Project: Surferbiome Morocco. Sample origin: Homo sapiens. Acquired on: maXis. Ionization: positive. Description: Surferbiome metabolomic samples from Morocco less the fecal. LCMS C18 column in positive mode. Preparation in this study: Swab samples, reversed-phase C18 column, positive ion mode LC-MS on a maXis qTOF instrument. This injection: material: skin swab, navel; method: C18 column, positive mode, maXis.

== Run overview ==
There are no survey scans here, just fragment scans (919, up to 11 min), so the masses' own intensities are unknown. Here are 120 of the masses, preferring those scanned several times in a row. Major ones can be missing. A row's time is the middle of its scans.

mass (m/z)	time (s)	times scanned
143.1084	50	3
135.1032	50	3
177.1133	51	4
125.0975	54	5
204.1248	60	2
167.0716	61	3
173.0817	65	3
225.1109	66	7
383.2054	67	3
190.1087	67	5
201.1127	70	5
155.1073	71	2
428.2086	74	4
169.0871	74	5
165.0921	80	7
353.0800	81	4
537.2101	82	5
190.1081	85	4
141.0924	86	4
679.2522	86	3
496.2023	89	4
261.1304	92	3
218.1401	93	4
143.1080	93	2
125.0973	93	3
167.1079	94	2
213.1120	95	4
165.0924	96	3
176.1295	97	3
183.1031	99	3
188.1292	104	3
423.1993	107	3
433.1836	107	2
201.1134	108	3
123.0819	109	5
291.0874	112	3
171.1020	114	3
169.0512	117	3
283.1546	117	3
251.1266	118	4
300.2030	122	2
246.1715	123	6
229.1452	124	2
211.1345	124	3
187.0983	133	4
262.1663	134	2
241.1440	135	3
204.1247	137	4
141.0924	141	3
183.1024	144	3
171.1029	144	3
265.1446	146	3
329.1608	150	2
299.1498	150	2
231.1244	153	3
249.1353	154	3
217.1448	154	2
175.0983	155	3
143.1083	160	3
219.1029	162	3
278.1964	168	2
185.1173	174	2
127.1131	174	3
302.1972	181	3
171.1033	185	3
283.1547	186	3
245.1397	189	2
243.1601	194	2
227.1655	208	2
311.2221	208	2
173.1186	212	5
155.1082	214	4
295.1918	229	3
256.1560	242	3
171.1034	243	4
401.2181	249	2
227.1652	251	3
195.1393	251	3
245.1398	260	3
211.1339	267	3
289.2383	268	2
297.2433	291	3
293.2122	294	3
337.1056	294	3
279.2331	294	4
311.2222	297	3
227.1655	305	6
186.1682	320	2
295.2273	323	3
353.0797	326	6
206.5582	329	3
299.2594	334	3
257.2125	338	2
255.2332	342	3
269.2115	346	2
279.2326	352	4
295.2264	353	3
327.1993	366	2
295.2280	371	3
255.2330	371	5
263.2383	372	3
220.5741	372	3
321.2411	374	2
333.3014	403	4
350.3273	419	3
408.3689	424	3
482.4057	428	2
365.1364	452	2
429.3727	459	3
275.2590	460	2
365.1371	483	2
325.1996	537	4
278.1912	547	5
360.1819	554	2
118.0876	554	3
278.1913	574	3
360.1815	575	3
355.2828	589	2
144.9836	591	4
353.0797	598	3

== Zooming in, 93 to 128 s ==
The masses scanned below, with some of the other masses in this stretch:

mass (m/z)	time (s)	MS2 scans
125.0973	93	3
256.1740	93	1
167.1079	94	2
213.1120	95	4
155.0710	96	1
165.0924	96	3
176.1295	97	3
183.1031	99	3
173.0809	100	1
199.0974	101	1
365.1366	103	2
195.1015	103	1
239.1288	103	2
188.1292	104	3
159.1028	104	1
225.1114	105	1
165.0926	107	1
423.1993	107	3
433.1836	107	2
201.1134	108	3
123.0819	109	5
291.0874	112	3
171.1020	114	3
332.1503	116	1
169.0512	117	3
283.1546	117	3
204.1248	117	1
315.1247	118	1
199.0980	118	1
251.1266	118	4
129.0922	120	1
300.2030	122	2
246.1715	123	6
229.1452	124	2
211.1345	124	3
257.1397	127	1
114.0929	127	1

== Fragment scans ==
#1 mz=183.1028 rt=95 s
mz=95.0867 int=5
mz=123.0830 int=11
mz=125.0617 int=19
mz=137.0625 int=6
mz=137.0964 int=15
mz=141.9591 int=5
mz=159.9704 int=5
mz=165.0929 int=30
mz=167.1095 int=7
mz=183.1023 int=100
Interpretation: The ion is C10H15O3+.

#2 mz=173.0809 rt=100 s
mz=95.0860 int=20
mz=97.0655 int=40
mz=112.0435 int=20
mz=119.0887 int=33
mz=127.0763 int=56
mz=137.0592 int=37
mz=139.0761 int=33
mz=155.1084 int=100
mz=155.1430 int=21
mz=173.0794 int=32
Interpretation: Losses from the precursor: 2 H2O to 137.0592, CH2O2 to 127.0763. Ion formula probably C8H13O4+. A better scan would help confirm this. Some main peaks are unassigned, so the spectrum may be mixed.

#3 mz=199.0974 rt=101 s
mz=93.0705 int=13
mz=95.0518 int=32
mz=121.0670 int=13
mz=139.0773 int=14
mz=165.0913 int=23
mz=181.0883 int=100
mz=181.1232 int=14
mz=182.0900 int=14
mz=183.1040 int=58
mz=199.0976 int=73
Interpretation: Assigned product ions: 181.0883 C10H13O3+, 139.0773 C8H11O2+, 121.0670 C8H9O+, 93.0705 C7H9+. The ion is C10H15O4+.

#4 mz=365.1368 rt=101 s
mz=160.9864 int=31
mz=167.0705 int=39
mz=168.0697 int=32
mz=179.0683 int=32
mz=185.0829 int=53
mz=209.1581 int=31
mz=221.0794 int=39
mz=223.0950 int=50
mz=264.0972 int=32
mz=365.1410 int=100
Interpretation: Ion formula probably C20H22NaO5+. Another ion of the same compound would help confirm this.

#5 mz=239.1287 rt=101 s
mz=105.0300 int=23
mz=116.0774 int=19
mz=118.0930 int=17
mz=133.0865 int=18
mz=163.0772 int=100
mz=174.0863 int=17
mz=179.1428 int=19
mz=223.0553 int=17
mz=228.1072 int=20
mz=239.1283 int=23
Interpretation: Ion formula probably C13H19O4+. A better scan would help confirm this.

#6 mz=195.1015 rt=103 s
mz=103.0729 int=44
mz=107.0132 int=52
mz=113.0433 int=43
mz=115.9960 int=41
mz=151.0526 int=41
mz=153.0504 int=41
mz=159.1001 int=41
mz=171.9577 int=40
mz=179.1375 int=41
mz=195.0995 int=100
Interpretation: Not annotated.

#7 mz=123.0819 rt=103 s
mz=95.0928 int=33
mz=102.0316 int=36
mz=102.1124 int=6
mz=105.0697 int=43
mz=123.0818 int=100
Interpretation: Ion C8H11O+, likely [M+H]+ of C8H10O; structure open.

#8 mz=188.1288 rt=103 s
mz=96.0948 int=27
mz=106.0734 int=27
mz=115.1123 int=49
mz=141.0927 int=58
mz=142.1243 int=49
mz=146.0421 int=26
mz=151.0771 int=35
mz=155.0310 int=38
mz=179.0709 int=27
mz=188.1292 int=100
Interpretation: Losses from the precursor: CH2O2 to 142.1243. Assigned ions: 142.1243 C8H16NO+, 141.0927 C8H13O2+, 115.1123 C7H15O+. Ion C9H18NO3+, likely [M+H]+ of C9H17NO3; structure open.

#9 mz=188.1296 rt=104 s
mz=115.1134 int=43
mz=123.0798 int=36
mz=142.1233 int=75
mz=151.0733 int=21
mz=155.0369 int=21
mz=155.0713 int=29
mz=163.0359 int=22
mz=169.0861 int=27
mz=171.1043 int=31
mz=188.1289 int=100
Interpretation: Losses from the precursor: NH3 to 171.1043, CH2O2 to 142.1233. Ion C9H18NO3+, likely [M+H]+ of C9H17NO3; structure open. Some main peaks are unassigned, so the spectrum may be mixed.

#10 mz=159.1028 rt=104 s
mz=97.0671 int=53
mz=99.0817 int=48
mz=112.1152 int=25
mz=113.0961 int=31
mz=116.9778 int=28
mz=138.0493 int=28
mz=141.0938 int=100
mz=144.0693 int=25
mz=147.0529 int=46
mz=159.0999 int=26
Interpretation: Losses from the precursor: CH2O2 to 113.0961, C2H4O2 to 99.0817. The ion is C8H15O3+. Some main peaks are unassigned, so the spectrum may be mixed.

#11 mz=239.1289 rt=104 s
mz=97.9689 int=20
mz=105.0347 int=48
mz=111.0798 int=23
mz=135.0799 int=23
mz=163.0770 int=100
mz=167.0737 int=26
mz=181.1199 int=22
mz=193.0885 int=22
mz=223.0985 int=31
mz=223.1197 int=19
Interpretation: Losses from the precursor: C2H6O to 193.0885. Fragment formulas: 163.0770 C10H11O2+, 105.0347 C7H5O+. Ion formula probably C13H19O4+. Some main peaks are unassigned, so the spectrum may be mixed.

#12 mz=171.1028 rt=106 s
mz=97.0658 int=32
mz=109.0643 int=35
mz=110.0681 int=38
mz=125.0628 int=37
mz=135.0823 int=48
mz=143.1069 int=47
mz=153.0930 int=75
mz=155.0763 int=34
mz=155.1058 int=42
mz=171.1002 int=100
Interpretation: Losses from the precursor: H2O to 153.0930, CO to 143.1069, 2 H2O to 135.0823.

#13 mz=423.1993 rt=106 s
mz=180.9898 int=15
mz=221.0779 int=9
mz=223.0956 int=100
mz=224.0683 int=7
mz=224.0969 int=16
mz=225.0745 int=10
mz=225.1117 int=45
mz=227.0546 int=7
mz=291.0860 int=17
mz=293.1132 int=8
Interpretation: Ion formula probably C20H32NaO8+. This spectrum alone may not be enough to confirm it.

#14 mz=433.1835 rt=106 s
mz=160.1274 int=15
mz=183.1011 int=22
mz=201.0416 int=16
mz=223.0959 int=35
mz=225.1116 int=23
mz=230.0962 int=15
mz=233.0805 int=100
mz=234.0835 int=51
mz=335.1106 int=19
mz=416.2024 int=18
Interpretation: Unassigned.

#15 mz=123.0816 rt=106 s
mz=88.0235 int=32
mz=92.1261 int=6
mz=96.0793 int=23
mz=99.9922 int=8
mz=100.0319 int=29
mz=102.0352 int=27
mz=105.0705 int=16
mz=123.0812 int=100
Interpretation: Losses from the precursor: H2O to 105.0705. Ion formula probably C8H11O+.

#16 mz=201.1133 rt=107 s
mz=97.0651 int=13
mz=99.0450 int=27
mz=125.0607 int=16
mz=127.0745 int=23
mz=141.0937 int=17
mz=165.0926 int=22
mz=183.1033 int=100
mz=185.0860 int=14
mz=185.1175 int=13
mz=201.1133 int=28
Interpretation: Fragments: 183.1033 C10H15O3+, 165.0926 C10H13O2+, 141.0937 C8H13O2+, 125.0607 C7H9O2+, 99.0450 C5H7O2+, 97.0651 C6H9O+. The ion is C10H17O4+.

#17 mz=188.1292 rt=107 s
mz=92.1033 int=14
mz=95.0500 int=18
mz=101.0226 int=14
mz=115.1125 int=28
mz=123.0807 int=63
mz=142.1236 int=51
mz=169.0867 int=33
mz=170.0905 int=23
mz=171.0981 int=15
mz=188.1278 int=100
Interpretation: Losses from the precursor: CH2O2 to 142.1236. Assigned ions: 142.1236 C8H16NO+, 123.0807 C8H11O+, 115.1125 C7H15O+, 101.0226 C4H5O3+, 95.0500 C6H7O+. The ion is C9H18NO3+.

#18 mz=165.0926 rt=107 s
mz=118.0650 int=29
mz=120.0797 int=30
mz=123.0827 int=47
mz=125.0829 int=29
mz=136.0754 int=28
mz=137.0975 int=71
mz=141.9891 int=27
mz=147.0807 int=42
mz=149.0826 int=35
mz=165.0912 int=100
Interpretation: Losses from the precursor: CO to 137.0975, C2H2O to 123.0827. Candidate ion formulas, none certain: C10H13O2+ 0.59.

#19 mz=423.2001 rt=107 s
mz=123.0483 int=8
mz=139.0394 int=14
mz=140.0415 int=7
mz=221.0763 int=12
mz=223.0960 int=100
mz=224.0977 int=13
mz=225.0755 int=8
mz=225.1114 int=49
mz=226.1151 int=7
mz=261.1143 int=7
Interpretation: Ion formula probably C20H32NaO8+. This spectrum alone may not be enough to confirm it.

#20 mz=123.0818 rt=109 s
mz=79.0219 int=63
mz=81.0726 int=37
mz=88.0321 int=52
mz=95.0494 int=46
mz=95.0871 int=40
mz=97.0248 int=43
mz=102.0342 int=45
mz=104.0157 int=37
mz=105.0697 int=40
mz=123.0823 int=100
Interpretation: Losses from the precursor: CO to 95.0871, C2H4 to 95.0494. Assigned ions: 105.0697 C8H9+, 95.0871 C7H11+, 95.0494 C6H7O+. Ion formula probably C8H11O+.

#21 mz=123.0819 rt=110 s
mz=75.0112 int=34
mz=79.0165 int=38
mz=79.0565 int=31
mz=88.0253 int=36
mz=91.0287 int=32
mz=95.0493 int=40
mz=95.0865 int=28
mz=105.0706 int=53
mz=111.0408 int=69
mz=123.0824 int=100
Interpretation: Losses from the precursor: H2O to 105.0706, CO to 95.0865. Fragment formulas: 105.0706 C8H9+, 95.0493 C6H7O+. Ion formula probably C8H11O+.

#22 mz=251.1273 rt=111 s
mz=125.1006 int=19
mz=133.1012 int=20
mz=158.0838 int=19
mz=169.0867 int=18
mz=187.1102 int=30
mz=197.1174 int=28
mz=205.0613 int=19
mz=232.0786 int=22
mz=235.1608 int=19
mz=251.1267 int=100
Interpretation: Losses from the precursor: CH2O2 + H2O to 187.1102. Ion formula probably C12H20NaO4+. Another ion of the same compound would help confirm this.

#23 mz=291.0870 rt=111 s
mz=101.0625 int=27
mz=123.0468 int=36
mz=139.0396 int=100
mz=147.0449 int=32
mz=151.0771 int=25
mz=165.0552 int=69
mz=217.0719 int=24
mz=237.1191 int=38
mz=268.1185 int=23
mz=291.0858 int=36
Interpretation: Ion formula probably C15H15O6+. Some main peaks are unassigned, so the spectrum may be mixed.

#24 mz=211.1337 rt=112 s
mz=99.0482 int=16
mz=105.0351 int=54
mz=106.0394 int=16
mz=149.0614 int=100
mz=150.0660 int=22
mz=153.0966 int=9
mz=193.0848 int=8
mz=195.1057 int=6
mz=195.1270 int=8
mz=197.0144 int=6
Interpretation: Peaks explained: 149.0614 C9H9O2+, 105.0351 C7H5O+. Ion formula probably C12H19O3+.

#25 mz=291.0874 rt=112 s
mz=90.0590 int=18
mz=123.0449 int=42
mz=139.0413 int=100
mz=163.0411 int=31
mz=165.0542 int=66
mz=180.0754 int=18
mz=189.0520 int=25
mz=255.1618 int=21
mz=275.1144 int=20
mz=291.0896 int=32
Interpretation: Assigned ions: 163.0411 C9H7O3+, 139.0413 C7H7O3+, 123.0449 C7H7O2+. Ion formula probably C15H15O6+. Some main peaks are unassigned, so the spectrum may be mixed.

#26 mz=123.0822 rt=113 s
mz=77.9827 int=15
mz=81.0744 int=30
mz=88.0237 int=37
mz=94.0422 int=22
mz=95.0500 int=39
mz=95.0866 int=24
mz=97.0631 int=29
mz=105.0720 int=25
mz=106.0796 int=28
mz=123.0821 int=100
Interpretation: Losses from the precursor: H2O to 105.0720, CO to 95.0866, C2H4 to 95.0500. Ion formula probably C8H11O+.

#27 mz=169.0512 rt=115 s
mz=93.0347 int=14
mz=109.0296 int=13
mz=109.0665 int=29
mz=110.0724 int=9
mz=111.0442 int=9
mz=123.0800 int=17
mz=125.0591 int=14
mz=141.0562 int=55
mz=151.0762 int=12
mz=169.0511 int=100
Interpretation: Losses from the precursor: CO to 141.0562, C2H4O2 to 109.0296. Fragments: 141.0562 C7H9O3+, 93.0347 C6H5O+. Ion C8H9O4+, likely [M+H]+ of C8H8O4; structure open.

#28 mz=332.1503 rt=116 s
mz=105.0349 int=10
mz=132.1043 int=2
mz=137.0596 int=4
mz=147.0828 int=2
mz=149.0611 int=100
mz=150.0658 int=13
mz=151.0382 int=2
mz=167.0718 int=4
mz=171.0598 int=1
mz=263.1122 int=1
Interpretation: Likely Diethylene glycol dibenzoate, O=C(OCCOCCOC(=O)c1ccccc1)c1ccccc1 or a close isomer (C18H18O5, [M+NH4]+). Likely class: Benzene and substituted derivatives.
Structure candidates for C18H18O5 [M+NH4]+, most likely first:
- 0.47 Diethylene glycol dibenzoate, O=C(OCCOCCOC(=O)c1ccccc1)c1ccccc1
- 0.53 none of these

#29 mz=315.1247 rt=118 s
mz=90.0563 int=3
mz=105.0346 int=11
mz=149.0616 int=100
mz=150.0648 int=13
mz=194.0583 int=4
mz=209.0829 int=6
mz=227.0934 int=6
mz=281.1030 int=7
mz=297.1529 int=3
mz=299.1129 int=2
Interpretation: [M+H]+ of C18H18O5; best candidate, uncertain: Diethylene glycol dibenzoate, O=C(OCCOCCOC(=O)c1ccccc1)c1ccccc1. A better scan would help confirm this.
Structure candidates for C18H18O5 [M+H]+, most likely first:
- 0.55 Diethylene glycol dibenzoate, O=C(OCCOCCOC(=O)c1ccccc1)c1ccccc1
- 0.45 none of these

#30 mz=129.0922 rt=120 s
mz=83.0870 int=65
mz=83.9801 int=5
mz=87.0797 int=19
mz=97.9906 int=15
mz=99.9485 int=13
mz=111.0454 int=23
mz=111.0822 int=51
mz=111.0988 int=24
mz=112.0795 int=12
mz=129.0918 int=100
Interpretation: Losses from the precursor: H2O to 111.0822, CH2O2 to 83.0870. The ion is C7H13O2+. A better scan would help confirm this.
Structure candidates for C7H12O2 [M+H]+, most likely first:
- 0.11 5-propyloxolan-2-one, CCCC1CCC(=O)O1
- 0.07 CC1CCC(=O)OC1C
- 0.03 5-propyloxolan-3-one, CCCC1CC(=O)CO1
- 0.03 4-butan-2-yloxetan-2-one, CCC(C)C1CC(=O)O1
- 0.03 2,2,4-trimethyloxolan-3-one, CC1COC(C)(C)C1=O
- 0.73 none of these

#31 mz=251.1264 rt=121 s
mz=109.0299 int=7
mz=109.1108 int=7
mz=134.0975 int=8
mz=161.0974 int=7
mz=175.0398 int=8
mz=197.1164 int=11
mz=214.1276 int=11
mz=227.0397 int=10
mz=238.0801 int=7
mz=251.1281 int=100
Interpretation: Ion formula probably C12H20NaO4+. Another ion of the same compound would help confirm this.

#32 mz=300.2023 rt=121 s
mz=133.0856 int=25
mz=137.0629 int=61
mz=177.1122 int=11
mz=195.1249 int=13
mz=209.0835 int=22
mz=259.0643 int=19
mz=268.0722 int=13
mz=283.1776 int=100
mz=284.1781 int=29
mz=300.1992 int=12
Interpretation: Losses from the precursor: NH3 to 283.1776. The ion is C12H30NO7+. A better scan would help confirm this.

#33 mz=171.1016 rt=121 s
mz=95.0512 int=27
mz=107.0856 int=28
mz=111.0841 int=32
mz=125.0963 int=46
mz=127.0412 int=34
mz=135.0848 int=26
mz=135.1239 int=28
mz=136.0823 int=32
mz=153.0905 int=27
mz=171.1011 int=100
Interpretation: Losses from the precursor: H2O to 153.0905, CH2O2 to 125.0963, CH2O2 + H2O to 107.0856. Ion formula probably C9H15O3+. Some main peaks are unassigned, so the spectrum may be mixed.

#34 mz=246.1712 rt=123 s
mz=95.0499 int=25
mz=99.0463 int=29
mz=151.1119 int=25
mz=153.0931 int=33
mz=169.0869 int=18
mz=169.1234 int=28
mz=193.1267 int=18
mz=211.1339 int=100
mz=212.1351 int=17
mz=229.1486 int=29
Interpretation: Assigned product ions: 211.1339 C12H19O3+, 153.0931 C9H13O2+, 99.0463 C5H7O2+. The ion is C12H24NO4+.

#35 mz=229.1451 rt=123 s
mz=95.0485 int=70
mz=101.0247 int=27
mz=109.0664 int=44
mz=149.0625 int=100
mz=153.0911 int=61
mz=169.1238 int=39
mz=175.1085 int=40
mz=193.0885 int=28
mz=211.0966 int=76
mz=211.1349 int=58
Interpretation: Losses from the precursor: H2O to 211.1349, C2H4O2 to 169.1238. Fragment formulas: 211.1349 C12H19O3+, 153.0911 C9H13O2+, 149.0625 C9H9O2+, 95.0485 C6H7O+. Ion formula probably C12H21O4+.

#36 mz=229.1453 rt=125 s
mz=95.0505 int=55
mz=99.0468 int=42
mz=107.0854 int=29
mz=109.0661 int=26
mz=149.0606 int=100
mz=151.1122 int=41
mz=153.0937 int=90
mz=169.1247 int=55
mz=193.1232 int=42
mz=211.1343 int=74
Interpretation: Ion C12H21O4+, likely [M+H]+ of C12H20O4; structure open.

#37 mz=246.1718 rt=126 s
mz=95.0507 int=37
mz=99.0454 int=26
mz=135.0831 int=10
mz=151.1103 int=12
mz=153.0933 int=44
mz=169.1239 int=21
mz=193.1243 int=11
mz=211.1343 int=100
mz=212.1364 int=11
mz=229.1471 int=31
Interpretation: Elutes with scan 36, and the two masses fit one molecule, C12H20O4, as [M+H]+ there and [M+NH4]+ here. The ion is then C12H24NO4+.

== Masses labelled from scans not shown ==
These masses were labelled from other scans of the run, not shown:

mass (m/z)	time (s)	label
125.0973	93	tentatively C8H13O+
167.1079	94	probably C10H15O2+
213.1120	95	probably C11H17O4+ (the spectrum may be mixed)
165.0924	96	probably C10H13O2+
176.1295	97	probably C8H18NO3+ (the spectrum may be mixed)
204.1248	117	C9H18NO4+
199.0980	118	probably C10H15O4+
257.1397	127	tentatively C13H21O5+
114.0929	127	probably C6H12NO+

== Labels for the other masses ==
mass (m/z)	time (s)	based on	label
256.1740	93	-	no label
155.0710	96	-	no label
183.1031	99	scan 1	C10H15O3+
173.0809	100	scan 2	tentatively C8H13O4+ (the spectrum may be mixed)
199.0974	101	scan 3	C10H15O4+
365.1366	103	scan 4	tentatively C20H22NaO5+
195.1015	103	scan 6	no label
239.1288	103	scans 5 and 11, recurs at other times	tentatively C13H19O4+ (perhaps background, or a peak's tail)
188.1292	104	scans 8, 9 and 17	probably C9H17NO3 [M+H]+
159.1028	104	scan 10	probably C8H15O3+ (the spectrum may be mixed)
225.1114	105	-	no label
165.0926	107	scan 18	no label
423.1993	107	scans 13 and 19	tentatively C20H32NaO8+
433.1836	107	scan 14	no label
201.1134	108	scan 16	C10H17O4+
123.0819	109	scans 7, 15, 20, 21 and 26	probably C8H10O [M+H]+
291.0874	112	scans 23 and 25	tentatively C15H15O6+ (the spectrum may be mixed)
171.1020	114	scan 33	tentatively C9H15O3+ (the spectrum may be mixed)
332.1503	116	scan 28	likely Diethylene glycol dibenzoate or an isomer, C18H18O5 [M+NH4]+, usually a lab contaminant
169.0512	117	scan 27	probably C8H8O4 [M+H]+
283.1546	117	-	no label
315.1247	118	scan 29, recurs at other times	tentatively Diethylene glycol dibenzoate, C18H18O5 [M+H]+, usually a lab contaminant (perhaps background, or a peak's tail)
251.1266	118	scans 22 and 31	tentatively C12H20NaO4+
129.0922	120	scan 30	probably C7H13O2+
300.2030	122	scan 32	probably C12H30NO7+
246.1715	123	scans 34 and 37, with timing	probably [M+NH4]+ of the molecule that gives 229.1452 (C12H20O4)
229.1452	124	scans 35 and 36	probably C12H20O4 [M+H]+
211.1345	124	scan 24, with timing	probably [M+H-H2O]+ of the molecule that gives 229.1452 (C12H20O4)

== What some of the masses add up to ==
- At 124 s, 3 masses probably come from one molecule, C12H20O4: 229.1452 [M+H]+, 246.1715 [M+NH4]+ and 211.1345 [M+H-H2O]+.